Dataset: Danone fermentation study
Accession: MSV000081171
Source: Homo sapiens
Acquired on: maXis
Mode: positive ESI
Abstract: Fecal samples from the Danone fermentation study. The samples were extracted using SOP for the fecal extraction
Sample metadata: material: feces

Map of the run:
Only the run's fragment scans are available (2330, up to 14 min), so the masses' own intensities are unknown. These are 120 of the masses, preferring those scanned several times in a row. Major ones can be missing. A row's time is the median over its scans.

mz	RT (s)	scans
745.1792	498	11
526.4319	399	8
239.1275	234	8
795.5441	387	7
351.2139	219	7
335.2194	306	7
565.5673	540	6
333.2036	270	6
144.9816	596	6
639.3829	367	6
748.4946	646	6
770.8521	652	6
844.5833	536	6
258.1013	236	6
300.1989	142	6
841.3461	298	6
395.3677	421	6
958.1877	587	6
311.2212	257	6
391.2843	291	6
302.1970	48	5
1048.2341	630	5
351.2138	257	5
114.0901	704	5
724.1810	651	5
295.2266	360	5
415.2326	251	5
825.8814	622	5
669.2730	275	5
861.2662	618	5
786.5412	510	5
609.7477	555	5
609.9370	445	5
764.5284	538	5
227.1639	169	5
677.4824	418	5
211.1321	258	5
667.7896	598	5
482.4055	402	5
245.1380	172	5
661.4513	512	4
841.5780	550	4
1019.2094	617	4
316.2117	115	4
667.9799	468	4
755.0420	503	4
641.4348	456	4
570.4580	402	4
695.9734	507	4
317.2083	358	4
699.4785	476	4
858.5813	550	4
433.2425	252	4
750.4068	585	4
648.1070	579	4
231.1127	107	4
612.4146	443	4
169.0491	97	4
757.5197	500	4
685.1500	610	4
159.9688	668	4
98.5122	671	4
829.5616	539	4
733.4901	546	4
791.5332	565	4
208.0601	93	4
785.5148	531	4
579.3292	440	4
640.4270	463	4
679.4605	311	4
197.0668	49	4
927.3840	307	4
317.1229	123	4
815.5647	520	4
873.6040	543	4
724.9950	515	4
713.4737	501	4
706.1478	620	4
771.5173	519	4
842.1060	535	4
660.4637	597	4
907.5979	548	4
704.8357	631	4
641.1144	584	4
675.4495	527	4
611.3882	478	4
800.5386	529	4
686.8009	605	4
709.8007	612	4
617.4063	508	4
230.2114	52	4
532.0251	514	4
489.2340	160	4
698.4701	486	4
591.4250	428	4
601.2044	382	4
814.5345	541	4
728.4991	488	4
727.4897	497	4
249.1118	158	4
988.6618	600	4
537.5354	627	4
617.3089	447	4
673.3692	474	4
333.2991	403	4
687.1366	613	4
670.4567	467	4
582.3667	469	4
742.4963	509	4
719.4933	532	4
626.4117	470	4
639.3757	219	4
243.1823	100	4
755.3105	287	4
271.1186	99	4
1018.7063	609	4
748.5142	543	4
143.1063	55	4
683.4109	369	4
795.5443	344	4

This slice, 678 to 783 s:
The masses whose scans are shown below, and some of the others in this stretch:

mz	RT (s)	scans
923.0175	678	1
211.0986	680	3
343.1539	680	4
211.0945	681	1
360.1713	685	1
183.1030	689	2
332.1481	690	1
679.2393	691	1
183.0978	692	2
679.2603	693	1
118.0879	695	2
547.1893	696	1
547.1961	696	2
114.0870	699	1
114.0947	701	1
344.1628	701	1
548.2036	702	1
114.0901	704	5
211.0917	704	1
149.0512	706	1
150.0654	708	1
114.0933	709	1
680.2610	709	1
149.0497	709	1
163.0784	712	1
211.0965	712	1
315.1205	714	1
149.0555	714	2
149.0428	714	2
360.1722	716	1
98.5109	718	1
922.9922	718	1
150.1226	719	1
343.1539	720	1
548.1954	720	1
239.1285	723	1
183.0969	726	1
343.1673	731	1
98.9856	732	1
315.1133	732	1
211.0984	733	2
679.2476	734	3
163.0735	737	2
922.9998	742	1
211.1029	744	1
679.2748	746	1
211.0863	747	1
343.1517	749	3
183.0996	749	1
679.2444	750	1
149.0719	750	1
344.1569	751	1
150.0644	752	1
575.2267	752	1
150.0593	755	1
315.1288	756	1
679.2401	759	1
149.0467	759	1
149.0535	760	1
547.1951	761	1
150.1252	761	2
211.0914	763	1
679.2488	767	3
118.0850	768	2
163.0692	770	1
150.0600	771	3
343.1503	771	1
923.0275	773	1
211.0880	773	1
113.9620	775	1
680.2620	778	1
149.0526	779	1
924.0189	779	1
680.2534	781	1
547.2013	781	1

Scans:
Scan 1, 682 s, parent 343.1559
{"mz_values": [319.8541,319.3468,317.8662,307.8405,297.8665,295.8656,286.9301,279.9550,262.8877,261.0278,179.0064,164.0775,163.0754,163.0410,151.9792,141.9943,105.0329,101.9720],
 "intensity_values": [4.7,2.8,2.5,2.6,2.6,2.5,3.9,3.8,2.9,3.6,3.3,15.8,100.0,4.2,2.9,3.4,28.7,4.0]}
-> [M+H]+ of C20H22O5; a weak lead is Di(propylene glycol) dibenzoate, CC(COCC(C)OC(=O)c1ccccc1)OC(=O)c1ccccc1 or something close to it. A better scan would help confirm this. (p = 0.66).
Possible structures for C20H22O5 [M+H]+ (probability):
- Di(propylene glycol) dibenzoate, CC(COCC(C)OC(=O)c1ccccc1)OC(=O)c1ccccc1, p=42%
- 2-(2-benzoyloxypropoxy)propyl benzoate, CC(COC(=O)c1ccccc1)OCC(C)OC(=O)c1ccccc1, p=7%
- 3-(3-benzoyloxypropoxy)propyl benzoate, O=C(OCCCOCCCOC(=O)c1ccccc1)c1ccccc1, p=4%
- other, p=47%

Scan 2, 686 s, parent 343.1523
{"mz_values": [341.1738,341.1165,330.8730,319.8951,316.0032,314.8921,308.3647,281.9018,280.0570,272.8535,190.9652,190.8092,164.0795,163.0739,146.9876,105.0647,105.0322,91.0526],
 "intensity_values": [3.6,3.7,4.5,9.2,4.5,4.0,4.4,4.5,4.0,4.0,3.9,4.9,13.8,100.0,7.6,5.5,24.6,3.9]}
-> Ion formula C20H23O5+; adduct and structure open. A better scan would help confirm this.

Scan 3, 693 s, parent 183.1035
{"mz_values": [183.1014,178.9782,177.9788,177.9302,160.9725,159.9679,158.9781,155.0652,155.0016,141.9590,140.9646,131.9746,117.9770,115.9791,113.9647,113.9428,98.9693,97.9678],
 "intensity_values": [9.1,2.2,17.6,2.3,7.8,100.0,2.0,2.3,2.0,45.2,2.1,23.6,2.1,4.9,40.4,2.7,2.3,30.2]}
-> Reads as inorganic or metal-containing ion. (p = 0.80)

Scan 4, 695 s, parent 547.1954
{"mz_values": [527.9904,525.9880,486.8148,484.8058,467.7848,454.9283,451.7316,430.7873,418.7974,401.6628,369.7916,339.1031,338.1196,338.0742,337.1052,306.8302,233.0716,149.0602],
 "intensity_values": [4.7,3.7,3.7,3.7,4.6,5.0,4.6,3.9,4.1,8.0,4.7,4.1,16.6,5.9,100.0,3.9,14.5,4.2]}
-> Ranked ion formulas (unconfirmed): C23H35N2O11S+ 0.14.

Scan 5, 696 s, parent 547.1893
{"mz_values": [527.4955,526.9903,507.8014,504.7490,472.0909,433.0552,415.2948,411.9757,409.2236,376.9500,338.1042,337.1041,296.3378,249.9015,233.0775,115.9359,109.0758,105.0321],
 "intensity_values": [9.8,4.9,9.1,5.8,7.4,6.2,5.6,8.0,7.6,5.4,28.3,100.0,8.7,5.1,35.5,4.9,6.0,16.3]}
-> Ion formula probably C30H31N2O6S+. A better scan would help confirm this. (p = 0.78)

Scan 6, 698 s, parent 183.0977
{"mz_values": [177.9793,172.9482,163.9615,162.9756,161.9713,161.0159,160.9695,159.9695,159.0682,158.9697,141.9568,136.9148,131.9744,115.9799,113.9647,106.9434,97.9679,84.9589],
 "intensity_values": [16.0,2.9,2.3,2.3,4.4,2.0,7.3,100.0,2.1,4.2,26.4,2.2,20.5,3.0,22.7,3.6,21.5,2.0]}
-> Reads as inorganic or metal-containing ion. (p = 0.80)

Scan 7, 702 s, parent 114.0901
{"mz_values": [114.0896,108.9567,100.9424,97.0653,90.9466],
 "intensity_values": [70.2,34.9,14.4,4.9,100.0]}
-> Reads as inorganic or metal-containing ion. A better scan would help confirm this. (p = 0.70)

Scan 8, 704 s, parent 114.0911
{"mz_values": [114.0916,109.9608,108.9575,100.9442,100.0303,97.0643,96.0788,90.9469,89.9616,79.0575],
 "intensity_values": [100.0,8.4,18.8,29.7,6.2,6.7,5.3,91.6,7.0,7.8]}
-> Ion formula C6H12NO+; adduct and structure open. A better scan would help confirm this.

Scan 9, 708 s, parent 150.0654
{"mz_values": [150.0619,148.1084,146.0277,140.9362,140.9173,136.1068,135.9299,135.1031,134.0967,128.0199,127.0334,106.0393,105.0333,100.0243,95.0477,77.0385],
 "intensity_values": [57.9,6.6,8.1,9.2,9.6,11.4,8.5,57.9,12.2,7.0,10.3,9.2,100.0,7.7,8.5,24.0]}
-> Ion formula probably C7H8N3O+. A better scan would help confirm this.

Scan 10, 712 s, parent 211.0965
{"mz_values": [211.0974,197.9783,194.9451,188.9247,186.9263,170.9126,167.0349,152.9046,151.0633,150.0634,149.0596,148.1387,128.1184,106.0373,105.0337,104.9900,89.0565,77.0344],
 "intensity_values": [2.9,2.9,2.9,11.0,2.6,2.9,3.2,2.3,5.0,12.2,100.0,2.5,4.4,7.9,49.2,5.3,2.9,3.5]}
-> Likely 2-(2-Hydroxyethoxy)ethyl benzoate, O=C(OCCOCCO)c1ccccc1 (C11H14O4, [M+H]+). A better scan would help confirm this. (p = 0.73).
Possible structures for C11H14O4 [M+H]+ (probability):
- 2-(2-Hydroxyethoxy)ethyl benzoate, O=C(OCCOCCO)c1ccccc1, p=73%
- other, p=27%

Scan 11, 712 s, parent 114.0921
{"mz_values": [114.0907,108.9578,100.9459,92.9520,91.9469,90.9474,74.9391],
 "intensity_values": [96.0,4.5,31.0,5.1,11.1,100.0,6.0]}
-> Ion formula C6H12NO+; adduct and structure open. A better scan would help confirm this.

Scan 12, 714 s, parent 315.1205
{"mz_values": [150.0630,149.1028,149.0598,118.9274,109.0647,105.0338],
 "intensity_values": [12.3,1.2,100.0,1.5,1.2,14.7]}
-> Peaks explained: 149.0598 C9H9O2+, 105.0338 C7H5O+. Likely Diethylene glycol dibenzoate, O=C(OCCOCCOC(=O)c1ccccc1)c1ccccc1 or a close isomer (C18H18O5, [M+H]+). (p = 0.89).
Possible structures for C18H18O5 [M+H]+ (probability):
- Diethylene glycol dibenzoate, O=C(OCCOCCOC(=O)c1ccccc1)c1ccccc1, p=42%
- other, p=58%

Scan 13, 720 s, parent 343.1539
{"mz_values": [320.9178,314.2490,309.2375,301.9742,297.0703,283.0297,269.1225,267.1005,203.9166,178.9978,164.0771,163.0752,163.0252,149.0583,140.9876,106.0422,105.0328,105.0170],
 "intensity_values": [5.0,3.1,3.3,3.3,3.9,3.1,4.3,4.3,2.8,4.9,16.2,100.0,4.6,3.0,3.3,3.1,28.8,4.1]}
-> Likely Di(propylene glycol) dibenzoate, CC(COCC(C)OC(=O)c1ccccc1)OC(=O)c1ccccc1 or a close isomer (C20H22O5, [M+H]+). A better scan would help confirm this. (p = 0.73).
Possible structures for C20H22O5 [M+H]+ (probability):
- Di(propylene glycol) dibenzoate, CC(COCC(C)OC(=O)c1ccccc1)OC(=O)c1ccccc1, p=40%
- 2-(2-benzoyloxypropoxy)propyl benzoate, CC(COC(=O)c1ccccc1)OCC(C)OC(=O)c1ccccc1, p=9%
- 3-(3-benzoyloxypropoxy)propyl benzoate, O=C(OCCCOCCCOC(=O)c1ccccc1)c1ccccc1, p=8%
- 2-(1-benzoyloxypropan-2-yloxy)propyl benzoate, CC(COC(=O)c1ccccc1)OC(C)COC(=O)c1ccccc1, p=7%
- other, p=36%

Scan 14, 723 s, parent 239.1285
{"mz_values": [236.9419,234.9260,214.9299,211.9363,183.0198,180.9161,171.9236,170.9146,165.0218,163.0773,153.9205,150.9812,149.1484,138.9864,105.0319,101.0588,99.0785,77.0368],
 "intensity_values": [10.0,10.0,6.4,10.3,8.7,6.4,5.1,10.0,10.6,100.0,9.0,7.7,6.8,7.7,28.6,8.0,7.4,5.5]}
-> Ion formula C13H19O4+; adduct and structure open. A better scan would help confirm this. Some main peaks are unassigned, so the spectrum may be mixed.

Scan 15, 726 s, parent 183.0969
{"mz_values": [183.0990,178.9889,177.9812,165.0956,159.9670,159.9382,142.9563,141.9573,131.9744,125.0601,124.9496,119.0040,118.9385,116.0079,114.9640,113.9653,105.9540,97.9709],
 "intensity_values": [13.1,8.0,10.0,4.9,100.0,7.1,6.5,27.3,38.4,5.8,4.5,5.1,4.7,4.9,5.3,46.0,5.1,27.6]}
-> Reads as inorganic or metal-containing ion. (p = 0.80)

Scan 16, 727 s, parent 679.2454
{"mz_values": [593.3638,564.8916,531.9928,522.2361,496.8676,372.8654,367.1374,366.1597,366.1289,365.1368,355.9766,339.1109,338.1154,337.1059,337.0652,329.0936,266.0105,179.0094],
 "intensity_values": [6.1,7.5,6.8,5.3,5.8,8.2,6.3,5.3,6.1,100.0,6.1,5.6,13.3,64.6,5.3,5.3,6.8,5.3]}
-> Fragments: 522.2361 C32H32N3O4+, 266.0105 C11H8NO5S+. Ion C35H35N8O5S+, likely [M+H]+ of C35H34N8O5S; structure open. (p = 0.75).
Possible structures for C35H34N8O5S [M+H]+ (probability):
- [C-]#[N+]C(=Cc1cc2c(s1)-c1ccc(N(C)CCOC(=O)NCc3ccc(COc4nc(N)nc5nc[nH]c45)cc3)cc1C2(C)C)C(=O)OC, p=31%
- COC(=O)C(C#N)=Cc1cc2c(s1)-c1ccc(N(C)CCOC(=O)NCc3ccc(COc4nc(N)nc5nc[nH]c45)cc3)cc1C2(C)C, p=10%
- other, p=59%

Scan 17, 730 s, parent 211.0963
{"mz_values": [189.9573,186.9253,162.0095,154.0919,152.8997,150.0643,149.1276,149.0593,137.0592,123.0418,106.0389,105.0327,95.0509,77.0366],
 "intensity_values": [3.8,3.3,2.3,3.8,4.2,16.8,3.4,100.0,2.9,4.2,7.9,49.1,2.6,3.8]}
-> Likely 2-(2-Hydroxyethoxy)ethyl benzoate, O=C(OCCOCCO)c1ccccc1 (C11H14O4, [M+H]+). (p = 0.77). Class: Benzene and substituted derivatives. A better scan would help confirm this.
Possible structures for C11H14O4 [M+H]+ (probability):
- 2-(2-Hydroxyethoxy)ethyl benzoate, O=C(OCCOCCO)c1ccccc1, p=77%
- other, p=23%

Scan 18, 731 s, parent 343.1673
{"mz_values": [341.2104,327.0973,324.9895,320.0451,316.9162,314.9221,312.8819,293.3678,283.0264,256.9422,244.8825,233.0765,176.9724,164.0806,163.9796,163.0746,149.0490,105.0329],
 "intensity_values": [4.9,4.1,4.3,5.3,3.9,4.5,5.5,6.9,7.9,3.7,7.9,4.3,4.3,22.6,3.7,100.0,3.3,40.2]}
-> Ranked ion formulas (unconfirmed): C17H28O5P+ 0.14.

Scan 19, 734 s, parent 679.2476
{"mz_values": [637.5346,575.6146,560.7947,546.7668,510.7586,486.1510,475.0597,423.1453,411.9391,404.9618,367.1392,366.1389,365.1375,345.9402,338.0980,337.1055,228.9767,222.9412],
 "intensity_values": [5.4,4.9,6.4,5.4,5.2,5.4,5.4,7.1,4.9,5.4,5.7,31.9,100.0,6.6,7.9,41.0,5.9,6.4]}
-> Ion formula probably C35H35N8O5S+. A better scan would help confirm this. (p = 0.72).
Possible structures for C35H34N8O5S [M+H]+ (probability):
- [C-]#[N+]C(=Cc1cc2c(s1)-c1ccc(N(C)CCOC(=O)NCc3ccc(COc4nc(N)nc5nc[nH]c45)cc3)cc1C2(C)C)C(=O)OC, p=13%
- COC(=O)C(C#N)=Cc1cc2c(s1)-c1ccc(N(C)CCOC(=O)NCc3ccc(COc4nc(N)nc5nc[nH]c45)cc3)cc1C2(C)C, p=7%
- other, p=80%

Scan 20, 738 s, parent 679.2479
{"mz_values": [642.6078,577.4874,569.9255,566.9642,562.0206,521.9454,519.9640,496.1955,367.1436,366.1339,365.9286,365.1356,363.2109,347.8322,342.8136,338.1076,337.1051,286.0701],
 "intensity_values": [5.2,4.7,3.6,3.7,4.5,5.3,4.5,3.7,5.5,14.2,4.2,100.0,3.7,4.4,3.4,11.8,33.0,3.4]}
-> Ion formula probably C35H35N8O5S+. A better scan would help confirm this. (p = 0.70).
Possible structures for C35H34N8O5S [M+H]+ (probability):
- [C-]#[N+]C(=Cc1cc2c(s1)-c1ccc(N(C)CCOC(=O)NCc3ccc(COc4nc(N)nc5nc[nH]c45)cc3)cc1C2(C)C)C(=O)OC, p=19%
- COC(=O)C(C#N)=Cc1cc2c(s1)-c1ccc(N(C)CCOC(=O)NCc3ccc(COc4nc(N)nc5nc[nH]c45)cc3)cc1C2(C)C, p=6%
- other, p=75%

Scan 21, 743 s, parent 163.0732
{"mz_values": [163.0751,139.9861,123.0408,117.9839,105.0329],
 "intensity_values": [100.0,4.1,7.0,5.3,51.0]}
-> Ion C10H11O2+, likely [M+H]+ of C10H10O2; structure open. (p = 0.70).
Possible structures for C10H10O2 [M+H]+ (probability):
- Benzoylacetone, CC(=O)CC(=O)c1ccccc1, p=11%
- 1-hexa-1,3,5-triynoxybutan-2-ol, C#CC#CC#COCC(O)CC, p=11%
- 1-(7-methoxycyclohepta-1,3,4,6-tetraen-1-yl)ethanone, COC1=CC=C=CC=C1C(C)=O, p=11%
- 3-methyl-2,4-benzodioxepine, CC1OC=c2ccccc2=CO1, p=11%
- Allyl benzoate, C=CCOC(=O)c1ccccc1, p=8%
- other, p=48%

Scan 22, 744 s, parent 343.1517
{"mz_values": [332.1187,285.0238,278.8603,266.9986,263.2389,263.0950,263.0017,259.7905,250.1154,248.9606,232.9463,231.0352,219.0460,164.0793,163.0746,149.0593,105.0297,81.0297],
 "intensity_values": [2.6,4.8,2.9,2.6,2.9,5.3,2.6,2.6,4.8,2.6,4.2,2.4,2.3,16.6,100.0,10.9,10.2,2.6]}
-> [M+H]+ of C20H22O5; a weak lead is Di(propylene glycol) dibenzoate, CC(COCC(C)OC(=O)c1ccccc1)OC(=O)c1ccccc1 or something close to it. A better scan would help confirm this. (p = 0.67).
Possible structures for C20H22O5 [M+H]+ (probability):
- Di(propylene glycol) dibenzoate, CC(COCC(C)OC(=O)c1ccccc1)OC(=O)c1ccccc1, p=31%
- 2-(2-benzoyloxypropoxy)propyl benzoate, CC(COC(=O)c1ccccc1)OCC(C)OC(=O)c1ccccc1, p=8%
- 3-(3-benzoyloxypropoxy)propyl benzoate, O=C(OCCCOCCCOC(=O)c1ccccc1)c1ccccc1, p=6%
- 2-(1-benzoyloxypropan-2-yloxy)propyl benzoate, CC(COC(=O)c1ccccc1)OC(C)COC(=O)c1ccccc1, p=5%
- other, p=50%

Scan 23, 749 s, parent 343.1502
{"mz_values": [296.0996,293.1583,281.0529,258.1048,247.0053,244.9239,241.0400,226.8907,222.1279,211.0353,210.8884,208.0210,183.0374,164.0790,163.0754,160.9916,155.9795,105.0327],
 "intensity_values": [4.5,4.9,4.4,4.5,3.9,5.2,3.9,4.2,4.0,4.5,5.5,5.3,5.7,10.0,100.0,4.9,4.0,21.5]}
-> Ranked ion formulas (unconfirmed): C15H23N2O7+ 0.15.

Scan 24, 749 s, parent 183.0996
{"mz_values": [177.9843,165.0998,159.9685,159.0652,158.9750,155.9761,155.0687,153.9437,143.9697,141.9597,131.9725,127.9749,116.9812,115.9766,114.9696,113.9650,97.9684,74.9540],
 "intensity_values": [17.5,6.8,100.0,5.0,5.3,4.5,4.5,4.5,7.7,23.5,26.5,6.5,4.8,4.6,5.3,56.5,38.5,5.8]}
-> Reads as inorganic or metal-containing ion. (p = 0.80)

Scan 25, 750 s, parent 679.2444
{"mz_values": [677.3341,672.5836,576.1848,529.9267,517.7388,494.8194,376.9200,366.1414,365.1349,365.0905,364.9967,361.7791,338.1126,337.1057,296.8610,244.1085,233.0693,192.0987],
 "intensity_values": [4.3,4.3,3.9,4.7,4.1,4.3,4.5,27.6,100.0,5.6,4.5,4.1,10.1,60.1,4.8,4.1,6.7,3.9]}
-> Ion formula probably C35H35N8O5S+. A better scan would help confirm this. (p = 0.73).
Possible structures for C35H34N8O5S [M+H]+ (probability):
- [C-]#[N+]C(=Cc1cc2c(s1)-c1ccc(N(C)CCOC(=O)NCc3ccc(COc4nc(N)nc5nc[nH]c45)cc3)cc1C2(C)C)C(=O)OC, p=19%
- COC(=O)C(C#N)=Cc1cc2c(s1)-c1ccc(N(C)CCOC(=O)NCc3ccc(COc4nc(N)nc5nc[nH]c45)cc3)cc1C2(C)C, p=8%
- other, p=73%

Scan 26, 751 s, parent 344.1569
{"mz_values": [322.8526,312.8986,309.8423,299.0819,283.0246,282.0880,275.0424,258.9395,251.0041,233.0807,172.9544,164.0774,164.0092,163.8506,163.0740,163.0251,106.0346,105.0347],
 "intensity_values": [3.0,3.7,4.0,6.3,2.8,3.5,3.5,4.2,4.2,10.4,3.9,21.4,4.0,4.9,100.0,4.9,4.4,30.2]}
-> Ion formula C20H23O5+; adduct and structure open. What was isolated is the M+1 isotope of that ion.

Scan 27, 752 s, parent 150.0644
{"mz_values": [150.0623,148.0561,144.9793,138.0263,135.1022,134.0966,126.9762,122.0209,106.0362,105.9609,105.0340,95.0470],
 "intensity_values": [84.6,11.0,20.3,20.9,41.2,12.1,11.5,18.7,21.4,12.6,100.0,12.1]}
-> Not annotated.

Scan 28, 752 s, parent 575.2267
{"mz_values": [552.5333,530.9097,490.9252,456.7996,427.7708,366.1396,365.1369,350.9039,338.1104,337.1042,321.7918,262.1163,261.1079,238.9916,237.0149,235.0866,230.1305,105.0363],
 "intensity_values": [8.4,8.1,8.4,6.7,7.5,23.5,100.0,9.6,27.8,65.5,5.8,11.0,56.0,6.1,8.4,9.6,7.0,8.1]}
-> Peaks explained: 337.1042 C18H18NaO5+, 261.1079 C13H18NaO4+. Ion C31H36NaO9+, likely [M+Na]+ of C31H36O9; structure open. (p = 0.76)

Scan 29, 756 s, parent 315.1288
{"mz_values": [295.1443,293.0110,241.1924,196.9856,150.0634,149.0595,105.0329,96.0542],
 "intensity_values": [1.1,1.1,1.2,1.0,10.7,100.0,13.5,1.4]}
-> Ranked ion formulas (unconfirmed): C11H23O10+ 0.48.

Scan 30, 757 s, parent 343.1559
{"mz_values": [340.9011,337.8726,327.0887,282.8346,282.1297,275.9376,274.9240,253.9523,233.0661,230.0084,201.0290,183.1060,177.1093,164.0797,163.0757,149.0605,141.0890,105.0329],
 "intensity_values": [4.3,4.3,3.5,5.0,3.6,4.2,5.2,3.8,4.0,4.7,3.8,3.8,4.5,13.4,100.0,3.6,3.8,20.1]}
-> [M+H]+ of C20H22O5; a weak lead is Di(propylene glycol) dibenzoate, CC(COCC(C)OC(=O)c1ccccc1)OC(=O)c1ccccc1 or something close to it. A better scan would help confirm this. (p = 0.67).
Possible structures for C20H22O5 [M+H]+ (probability):
- Di(propylene glycol) dibenzoate, CC(COCC(C)OC(=O)c1ccccc1)OC(=O)c1ccccc1, p=42%
- 2-(2-benzoyloxypropoxy)propyl benzoate, CC(COC(=O)c1ccccc1)OCC(C)OC(=O)c1ccccc1, p=6%
- 3-(3-benzoyloxypropoxy)propyl benzoate, O=C(OCCCOCCCOC(=O)c1ccccc1)c1ccccc1, p=4%
- other, p=48%

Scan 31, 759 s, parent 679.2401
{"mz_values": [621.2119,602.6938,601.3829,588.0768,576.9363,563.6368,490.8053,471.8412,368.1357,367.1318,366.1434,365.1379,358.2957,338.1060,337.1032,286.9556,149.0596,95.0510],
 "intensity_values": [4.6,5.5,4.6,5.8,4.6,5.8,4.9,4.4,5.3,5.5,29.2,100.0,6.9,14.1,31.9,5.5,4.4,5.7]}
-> Ion formula probably C35H35N8O5S+. A better scan would help confirm this. (p = 0.70).
Possible structures for C35H34N8O5S [M+H]+ (probability):
- [C-]#[N+]C(=Cc1cc2c(s1)-c1ccc(N(C)CCOC(=O)NCc3ccc(COc4nc(N)nc5nc[nH]c45)cc3)cc1C2(C)C)C(=O)OC, p=19%
- COC(=O)C(C#N)=Cc1cc2c(s1)-c1ccc(N(C)CCOC(=O)NCc3ccc(COc4nc(N)nc5nc[nH]c45)cc3)cc1C2(C)C, p=7%
- other, p=74%

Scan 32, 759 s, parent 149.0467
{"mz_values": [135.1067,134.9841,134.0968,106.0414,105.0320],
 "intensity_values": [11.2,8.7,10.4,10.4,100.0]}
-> Mass differences fit HNCO to 106.0414. Ion formula probably C6H5N4O+. A better scan would help confirm this. (p = 0.58)

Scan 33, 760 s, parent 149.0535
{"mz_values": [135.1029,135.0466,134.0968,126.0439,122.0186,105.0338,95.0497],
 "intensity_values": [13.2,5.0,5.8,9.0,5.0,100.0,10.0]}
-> Unassigned.

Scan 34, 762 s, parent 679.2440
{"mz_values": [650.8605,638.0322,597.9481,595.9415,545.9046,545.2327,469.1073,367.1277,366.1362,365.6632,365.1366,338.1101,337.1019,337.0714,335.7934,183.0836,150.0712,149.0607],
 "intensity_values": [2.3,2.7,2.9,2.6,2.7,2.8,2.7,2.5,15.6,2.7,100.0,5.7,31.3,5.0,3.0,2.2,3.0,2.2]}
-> Ion formula probably C35H35N8O5S+. A better scan would help confirm this. (p = 0.72).
Possible structures for C35H34N8O5S [M+H]+ (probability):
- [C-]#[N+]C(=Cc1cc2c(s1)-c1ccc(N(C)CCOC(=O)NCc3ccc(COc4nc(N)nc5nc[nH]c45)cc3)cc1C2(C)C)C(=O)OC, p=20%
- COC(=O)C(C#N)=Cc1cc2c(s1)-c1ccc(N(C)CCOC(=O)NCc3ccc(COc4nc(N)nc5nc[nH]c45)cc3)cc1C2(C)C, p=10%
- other, p=70%

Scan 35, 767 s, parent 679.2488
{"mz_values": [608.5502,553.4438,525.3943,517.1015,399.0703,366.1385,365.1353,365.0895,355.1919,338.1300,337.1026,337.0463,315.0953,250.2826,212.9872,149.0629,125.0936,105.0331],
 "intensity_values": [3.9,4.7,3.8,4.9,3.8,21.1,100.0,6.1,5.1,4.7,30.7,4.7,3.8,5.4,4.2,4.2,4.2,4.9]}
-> Ion formula probably C35H35N8O5S+. A better scan would help confirm this. (p = 0.74).
Possible structures for C35H34N8O5S [M+H]+ (probability):
- [C-]#[N+]C(=Cc1cc2c(s1)-c1ccc(N(C)CCOC(=O)NCc3ccc(COc4nc(N)nc5nc[nH]c45)cc3)cc1C2(C)C)C(=O)OC, p=19%
- COC(=O)C(C#N)=Cc1cc2c(s1)-c1ccc(N(C)CCOC(=O)NCc3ccc(COc4nc(N)nc5nc[nH]c45)cc3)cc1C2(C)C, p=11%
- other, p=70%

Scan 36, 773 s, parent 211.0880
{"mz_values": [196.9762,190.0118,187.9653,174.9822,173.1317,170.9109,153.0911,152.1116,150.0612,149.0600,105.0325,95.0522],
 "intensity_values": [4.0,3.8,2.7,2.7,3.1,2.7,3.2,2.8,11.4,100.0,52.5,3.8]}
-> Ranked ion formulas (unconfirmed): C11H16O2P+ 0.09.

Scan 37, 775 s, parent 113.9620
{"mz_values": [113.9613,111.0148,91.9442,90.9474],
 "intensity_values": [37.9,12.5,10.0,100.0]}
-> Reads as inorganic or metal-containing ion. A better scan would help confirm this. (p = 0.73)

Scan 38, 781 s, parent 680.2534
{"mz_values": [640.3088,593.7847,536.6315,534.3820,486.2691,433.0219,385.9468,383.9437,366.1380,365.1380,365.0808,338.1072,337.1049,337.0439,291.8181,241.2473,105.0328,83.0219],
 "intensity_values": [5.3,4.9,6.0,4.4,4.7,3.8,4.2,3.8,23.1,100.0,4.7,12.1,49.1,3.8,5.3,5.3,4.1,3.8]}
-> Ranked ion formulas (unconfirmed): C32H42NO15+ 0.17; C30H43NNaO15+ 0.09.

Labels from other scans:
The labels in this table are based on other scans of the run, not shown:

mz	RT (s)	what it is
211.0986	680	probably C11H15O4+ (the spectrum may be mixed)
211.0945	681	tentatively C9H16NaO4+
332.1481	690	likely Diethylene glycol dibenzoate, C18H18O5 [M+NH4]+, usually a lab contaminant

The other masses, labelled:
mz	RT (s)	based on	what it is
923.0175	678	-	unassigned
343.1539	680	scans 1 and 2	tentatively Di(propylene glycol) dibenzoate or an isomer, C20H22O5 [M+H]+, usually a lab contaminant
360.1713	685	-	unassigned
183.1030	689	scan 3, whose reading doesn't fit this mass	unassigned
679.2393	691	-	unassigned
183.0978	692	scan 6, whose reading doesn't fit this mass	unassigned
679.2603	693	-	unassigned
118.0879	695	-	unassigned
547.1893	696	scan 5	tentatively C30H31N2O6S+
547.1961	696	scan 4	unassigned
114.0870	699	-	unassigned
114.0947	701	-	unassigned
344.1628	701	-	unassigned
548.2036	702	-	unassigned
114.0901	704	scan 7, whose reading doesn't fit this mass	unassigned
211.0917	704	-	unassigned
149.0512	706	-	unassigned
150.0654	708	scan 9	tentatively C7H8N3O+
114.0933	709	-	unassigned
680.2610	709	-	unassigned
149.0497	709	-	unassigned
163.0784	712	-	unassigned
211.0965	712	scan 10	likely 2-(2-Hydroxyethoxy)ethyl benzoate, C11H14O4 [M+H]+, usually a lab contaminant
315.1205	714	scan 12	likely Diethylene glycol dibenzoate or an isomer, C18H18O5 [M+H]+, usually a lab contaminant
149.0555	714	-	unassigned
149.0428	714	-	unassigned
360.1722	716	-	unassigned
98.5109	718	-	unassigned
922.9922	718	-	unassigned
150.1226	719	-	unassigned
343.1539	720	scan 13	likely Di(propylene glycol) dibenzoate or an isomer, C20H22O5 [M+H]+, usually a lab contaminant
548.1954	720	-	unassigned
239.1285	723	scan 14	probably C13H19O4+ (the spectrum may be mixed)
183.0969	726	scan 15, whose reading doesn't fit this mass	unassigned
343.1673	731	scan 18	unassigned
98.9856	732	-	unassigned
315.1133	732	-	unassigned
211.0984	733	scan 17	likely 2-(2-Hydroxyethoxy)ethyl benzoate, C11H14O4 [M+H]+, usually a lab contaminant
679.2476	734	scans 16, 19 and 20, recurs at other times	probably C35H34N8O5S [M+H]+ (perhaps background, or a peak's tail)
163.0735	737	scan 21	probably C10H10O2 [M+H]+
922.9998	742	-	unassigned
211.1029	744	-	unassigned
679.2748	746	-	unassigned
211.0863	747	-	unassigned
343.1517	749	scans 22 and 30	tentatively Di(propylene glycol) dibenzoate or an isomer, C20H22O5 [M+H]+, usually a lab contaminant
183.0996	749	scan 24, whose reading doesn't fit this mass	unassigned
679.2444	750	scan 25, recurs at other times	tentatively C35H35N8O5S+ (perhaps background, or a peak's tail)
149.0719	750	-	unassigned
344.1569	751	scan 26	perhaps an isotope peak of C20H23O5+
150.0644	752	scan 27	unassigned
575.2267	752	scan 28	probably C31H36O9 [M+Na]+
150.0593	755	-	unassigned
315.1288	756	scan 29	unassigned
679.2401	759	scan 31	tentatively C35H35N8O5S+
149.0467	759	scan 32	tentatively C6H5N4O+
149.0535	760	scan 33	unassigned
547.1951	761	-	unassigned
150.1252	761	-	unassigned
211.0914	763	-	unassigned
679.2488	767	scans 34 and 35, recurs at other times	tentatively C35H35N8O5S+ (perhaps background, or a peak's tail)
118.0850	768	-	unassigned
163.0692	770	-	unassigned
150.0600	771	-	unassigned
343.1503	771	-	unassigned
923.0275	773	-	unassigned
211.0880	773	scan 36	unassigned
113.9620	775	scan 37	probably an inorganic or metal-containing ion
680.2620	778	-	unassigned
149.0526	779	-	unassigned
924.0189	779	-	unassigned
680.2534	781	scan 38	unassigned
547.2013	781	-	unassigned